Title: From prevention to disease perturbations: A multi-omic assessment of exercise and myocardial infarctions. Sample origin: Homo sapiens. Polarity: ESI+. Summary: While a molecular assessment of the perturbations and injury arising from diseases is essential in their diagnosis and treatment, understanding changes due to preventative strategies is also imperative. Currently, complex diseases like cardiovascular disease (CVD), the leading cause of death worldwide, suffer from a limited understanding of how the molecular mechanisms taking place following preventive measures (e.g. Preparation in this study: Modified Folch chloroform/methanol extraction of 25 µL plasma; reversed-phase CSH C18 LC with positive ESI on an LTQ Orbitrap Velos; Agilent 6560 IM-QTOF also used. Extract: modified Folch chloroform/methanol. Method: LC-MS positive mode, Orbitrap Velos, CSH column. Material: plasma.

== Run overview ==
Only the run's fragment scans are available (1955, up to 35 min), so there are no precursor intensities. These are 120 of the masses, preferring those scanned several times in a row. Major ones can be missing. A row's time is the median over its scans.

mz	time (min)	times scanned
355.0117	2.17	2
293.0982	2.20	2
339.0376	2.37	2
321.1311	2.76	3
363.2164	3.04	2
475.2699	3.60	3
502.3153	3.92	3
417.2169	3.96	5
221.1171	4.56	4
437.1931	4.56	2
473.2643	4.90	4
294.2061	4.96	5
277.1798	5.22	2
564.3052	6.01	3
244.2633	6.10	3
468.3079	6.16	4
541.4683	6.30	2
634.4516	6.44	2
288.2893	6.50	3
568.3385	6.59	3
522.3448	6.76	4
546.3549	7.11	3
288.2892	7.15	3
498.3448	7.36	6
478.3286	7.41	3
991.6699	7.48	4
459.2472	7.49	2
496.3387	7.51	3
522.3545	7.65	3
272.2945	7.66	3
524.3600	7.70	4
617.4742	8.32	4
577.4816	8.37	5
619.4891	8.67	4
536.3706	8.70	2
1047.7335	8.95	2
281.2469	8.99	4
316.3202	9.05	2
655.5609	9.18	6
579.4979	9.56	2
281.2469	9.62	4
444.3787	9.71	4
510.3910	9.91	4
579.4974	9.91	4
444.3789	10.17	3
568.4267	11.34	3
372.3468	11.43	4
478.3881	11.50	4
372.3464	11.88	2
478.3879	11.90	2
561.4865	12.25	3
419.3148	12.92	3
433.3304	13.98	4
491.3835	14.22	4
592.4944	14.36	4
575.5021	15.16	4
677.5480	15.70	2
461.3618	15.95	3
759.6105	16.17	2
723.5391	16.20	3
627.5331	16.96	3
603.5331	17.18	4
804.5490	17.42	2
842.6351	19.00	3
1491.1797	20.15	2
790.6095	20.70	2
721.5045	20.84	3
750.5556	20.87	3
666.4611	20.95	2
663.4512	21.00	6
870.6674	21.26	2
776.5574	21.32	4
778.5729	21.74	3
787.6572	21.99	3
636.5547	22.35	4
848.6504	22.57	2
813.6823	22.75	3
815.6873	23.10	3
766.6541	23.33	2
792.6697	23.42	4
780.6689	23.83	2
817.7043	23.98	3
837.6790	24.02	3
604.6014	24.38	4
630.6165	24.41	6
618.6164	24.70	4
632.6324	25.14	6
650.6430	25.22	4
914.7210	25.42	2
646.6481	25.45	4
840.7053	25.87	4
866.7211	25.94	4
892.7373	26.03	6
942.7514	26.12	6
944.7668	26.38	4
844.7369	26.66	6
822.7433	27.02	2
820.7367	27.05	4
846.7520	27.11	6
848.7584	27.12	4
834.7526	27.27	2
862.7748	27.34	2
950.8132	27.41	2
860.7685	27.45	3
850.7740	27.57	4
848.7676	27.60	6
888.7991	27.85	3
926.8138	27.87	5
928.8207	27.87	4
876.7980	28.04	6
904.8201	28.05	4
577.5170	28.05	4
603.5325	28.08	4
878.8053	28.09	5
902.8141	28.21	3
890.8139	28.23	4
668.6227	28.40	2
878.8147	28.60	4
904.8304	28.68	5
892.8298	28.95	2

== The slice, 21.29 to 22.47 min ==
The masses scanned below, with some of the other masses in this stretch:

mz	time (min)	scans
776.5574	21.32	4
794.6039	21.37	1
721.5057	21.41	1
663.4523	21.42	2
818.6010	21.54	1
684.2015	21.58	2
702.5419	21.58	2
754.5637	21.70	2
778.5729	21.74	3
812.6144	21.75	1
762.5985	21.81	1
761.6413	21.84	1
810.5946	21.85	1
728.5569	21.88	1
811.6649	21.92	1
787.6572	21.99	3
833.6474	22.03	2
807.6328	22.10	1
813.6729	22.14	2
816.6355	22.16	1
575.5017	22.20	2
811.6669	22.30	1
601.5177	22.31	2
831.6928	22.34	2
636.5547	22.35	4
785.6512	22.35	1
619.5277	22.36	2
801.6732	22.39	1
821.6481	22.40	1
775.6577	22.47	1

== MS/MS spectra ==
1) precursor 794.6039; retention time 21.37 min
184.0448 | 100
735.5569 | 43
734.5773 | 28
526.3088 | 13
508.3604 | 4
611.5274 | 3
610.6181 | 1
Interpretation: Tentative composition C46H85NO7P+.

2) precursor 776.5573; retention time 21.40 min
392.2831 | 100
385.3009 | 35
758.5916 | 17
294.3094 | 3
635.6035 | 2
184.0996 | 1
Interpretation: Tentatively the lipid PE 40:5 (C45H80NO8P, [M+H-H2O]+). Confidence 0.59.

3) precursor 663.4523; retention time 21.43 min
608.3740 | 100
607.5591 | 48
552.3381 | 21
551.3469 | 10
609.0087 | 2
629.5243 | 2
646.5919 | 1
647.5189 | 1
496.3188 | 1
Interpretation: Ion formula C42H64O4P+; adduct and structure open. A better scan would help confirm this. Some main peaks are unassigned, so the spectrum may be mixed.

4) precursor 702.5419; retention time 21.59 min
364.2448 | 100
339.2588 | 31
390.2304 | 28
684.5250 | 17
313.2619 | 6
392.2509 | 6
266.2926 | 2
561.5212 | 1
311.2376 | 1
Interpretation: Tentative composition C39H77NO7P+. A better scan would help confirm this.

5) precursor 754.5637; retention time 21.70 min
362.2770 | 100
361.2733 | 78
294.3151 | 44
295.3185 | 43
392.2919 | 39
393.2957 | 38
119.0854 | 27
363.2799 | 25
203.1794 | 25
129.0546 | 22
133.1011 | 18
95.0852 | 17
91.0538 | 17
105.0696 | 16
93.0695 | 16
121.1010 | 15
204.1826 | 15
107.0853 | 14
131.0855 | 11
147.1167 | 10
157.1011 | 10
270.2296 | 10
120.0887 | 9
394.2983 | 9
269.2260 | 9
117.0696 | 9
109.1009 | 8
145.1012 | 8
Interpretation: Fragments with one fitting formula: 157.1011 C12H13+, 147.1167 C11H15+, 145.1012 C11H13+, 133.1011 C10H13+, 131.0855 C10H11+, 129.0546 C6H9O3+, 121.1010 C9H13+, 119.0854 C9H11+, 117.0696 C9H9+, 109.1009 C8H13+, 107.0853 C8H11+, 105.0696 C8H9+, 95.0852 C7H11+, 93.0695 C7H9+, 91.0538 C7H7+. Possible markers: 91.0538 (benzyl or tropylium).

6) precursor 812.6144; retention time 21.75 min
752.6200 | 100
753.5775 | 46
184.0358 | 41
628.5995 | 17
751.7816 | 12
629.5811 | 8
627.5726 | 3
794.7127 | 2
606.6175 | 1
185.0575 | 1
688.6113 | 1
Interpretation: Tentative composition C46H87NO8P+.

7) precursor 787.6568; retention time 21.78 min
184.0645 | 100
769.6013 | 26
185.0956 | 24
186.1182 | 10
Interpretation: Tentatively the lipid SM 40:2;O2 (C45H89N2O6P, [M+H]+). The selected precursor is its M+2 isotope peak. Confidence 0.54.

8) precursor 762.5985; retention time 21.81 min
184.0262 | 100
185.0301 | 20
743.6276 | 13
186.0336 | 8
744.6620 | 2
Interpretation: Tentative composition C42H85NO8P+. Some main peaks are unassigned, so the spectrum may be mixed.

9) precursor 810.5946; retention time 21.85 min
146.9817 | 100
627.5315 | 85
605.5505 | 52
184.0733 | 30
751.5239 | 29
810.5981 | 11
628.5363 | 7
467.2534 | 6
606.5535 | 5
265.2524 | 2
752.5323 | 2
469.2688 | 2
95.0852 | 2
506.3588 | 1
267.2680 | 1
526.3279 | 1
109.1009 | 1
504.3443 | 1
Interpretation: Ion formula C44H86NNaO8P+; adduct and structure open. A better scan would help confirm this. Confidence 0.92.
Peaks: 810.5981 C44H86NNaO8P+ precursor | 751.5239 C41H77NaO8P+ loss of C3H9N | 605.5505 C39H73O4+ | 467.2534 C23H41NaO6P+ | 146.9817 C2H5NaO4P+

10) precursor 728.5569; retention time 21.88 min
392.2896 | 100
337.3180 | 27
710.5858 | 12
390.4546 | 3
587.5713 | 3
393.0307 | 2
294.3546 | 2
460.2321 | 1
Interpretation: Tentative composition C41H79NO7P+. A better scan would help confirm this.

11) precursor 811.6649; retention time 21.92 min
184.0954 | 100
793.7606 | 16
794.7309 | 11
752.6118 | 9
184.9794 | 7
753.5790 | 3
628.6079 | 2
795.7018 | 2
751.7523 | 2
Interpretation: Tentative composition C47H92N2O6P+. A better scan would help confirm this.

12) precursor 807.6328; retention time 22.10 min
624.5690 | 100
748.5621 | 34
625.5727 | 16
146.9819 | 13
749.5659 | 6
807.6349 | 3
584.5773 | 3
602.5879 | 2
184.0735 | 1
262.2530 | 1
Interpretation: Tentatively the lipid SM 40:2;O2 (C45H89N2O6P, [M+Na]+). Confidence 0.50.
Peaks: 807.6349 C45H89N2NaO6P+ precursor | 748.5621 C42H80NNaO6P+ loss of C3H9N | 146.9819 C2H5NaO4P+

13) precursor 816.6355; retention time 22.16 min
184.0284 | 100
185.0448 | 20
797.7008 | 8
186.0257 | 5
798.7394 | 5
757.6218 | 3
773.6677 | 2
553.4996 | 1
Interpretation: Tentative composition C46H89NO8P+. The selected precursor is its M+2 isotope peak. Confidence 0.56.

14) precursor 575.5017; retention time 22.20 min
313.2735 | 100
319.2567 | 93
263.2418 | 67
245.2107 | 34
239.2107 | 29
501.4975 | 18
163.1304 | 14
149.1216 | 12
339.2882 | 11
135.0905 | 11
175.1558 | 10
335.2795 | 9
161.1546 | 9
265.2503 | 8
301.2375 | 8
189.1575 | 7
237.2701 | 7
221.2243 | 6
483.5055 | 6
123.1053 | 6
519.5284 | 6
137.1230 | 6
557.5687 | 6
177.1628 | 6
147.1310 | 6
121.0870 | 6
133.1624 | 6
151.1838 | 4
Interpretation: Tentative composition C37H67O4+. Some main peaks are unassigned, so the spectrum may be mixed.

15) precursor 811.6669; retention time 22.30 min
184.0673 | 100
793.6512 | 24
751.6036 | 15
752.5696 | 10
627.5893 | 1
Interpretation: Tentative composition C47H92N2O6P+.

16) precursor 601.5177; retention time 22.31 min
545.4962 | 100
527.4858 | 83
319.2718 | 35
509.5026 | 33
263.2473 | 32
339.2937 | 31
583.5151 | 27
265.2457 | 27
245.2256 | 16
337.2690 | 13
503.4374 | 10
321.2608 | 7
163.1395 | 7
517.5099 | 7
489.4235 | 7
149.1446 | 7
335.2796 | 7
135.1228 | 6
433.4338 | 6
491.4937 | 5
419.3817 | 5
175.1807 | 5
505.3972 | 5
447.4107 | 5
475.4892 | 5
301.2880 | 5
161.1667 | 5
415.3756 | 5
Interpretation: Tentative composition C39H69O4+. A better scan would help confirm this.

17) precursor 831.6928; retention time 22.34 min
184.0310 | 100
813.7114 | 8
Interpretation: C47H96N2O7P+; most likely C47H95N2O7P as [M+H]+. No structure assigned. A better scan would help confirm this. Confidence 0.79.

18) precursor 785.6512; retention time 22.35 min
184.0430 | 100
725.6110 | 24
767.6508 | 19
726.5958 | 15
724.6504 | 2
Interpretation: Tentative composition C45H90N2O6P+. A better scan would help confirm this. Confidence 0.88.

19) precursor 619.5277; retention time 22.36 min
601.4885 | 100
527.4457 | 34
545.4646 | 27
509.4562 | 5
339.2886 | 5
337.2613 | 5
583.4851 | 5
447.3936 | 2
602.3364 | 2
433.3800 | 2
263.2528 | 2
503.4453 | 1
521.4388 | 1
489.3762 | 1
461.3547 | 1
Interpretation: Ion formula C39H71O5+; adduct and structure open. A better scan would help confirm this. Some main peaks are unassigned, so the spectrum may be mixed.

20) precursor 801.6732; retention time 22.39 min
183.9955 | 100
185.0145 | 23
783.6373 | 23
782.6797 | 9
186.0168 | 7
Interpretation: Tentative composition C46H92N2O6P+. The selected precursor is its M+2 isotope peak.

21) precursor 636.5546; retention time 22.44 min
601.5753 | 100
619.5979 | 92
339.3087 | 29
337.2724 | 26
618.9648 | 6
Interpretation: Reads as inorganic or metal-containing ion. Confidence 0.80.

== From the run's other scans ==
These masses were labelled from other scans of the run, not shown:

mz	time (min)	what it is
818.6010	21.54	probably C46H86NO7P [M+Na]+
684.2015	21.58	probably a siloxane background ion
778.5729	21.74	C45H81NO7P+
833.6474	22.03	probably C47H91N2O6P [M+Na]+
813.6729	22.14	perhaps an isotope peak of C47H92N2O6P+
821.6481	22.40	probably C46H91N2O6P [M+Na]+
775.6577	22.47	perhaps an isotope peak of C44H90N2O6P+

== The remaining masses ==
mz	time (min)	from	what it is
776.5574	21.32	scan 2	tentatively PE 40:5, C45H80NO8P [M+H-H2O]+
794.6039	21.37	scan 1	tentatively C46H85NO7P+
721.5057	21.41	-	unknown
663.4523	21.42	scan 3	probably C42H64O4P+ (the spectrum may be mixed)
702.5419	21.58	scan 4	tentatively C39H77NO7P+
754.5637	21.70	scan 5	unknown
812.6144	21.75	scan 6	tentatively C46H87NO8P+
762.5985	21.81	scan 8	tentatively C42H85NO8P+ (the spectrum may be mixed)
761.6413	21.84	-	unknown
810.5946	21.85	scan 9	probably C44H86NNaO8P+
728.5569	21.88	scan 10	tentatively C41H79NO7P+
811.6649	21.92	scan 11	tentatively C47H92N2O6P+
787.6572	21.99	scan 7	perhaps an isotope peak of C45H90N2O6P+
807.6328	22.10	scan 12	tentatively SM 40:2;O2, C45H89N2O6P [M+Na]+
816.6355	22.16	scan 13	perhaps an isotope peak of C46H89NO8P+
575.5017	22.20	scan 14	tentatively C37H67O4+ (the spectrum may be mixed)
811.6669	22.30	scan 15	tentatively C47H92N2O6P+
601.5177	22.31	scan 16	tentatively C39H69O4+
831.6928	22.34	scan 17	probably C47H95N2O7P [M+H]+
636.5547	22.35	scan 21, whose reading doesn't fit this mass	unknown
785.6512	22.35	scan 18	tentatively C45H90N2O6P+
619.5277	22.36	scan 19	probably C39H71O5+ (the spectrum may be mixed)
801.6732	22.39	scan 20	perhaps an isotope peak of C46H92N2O6P+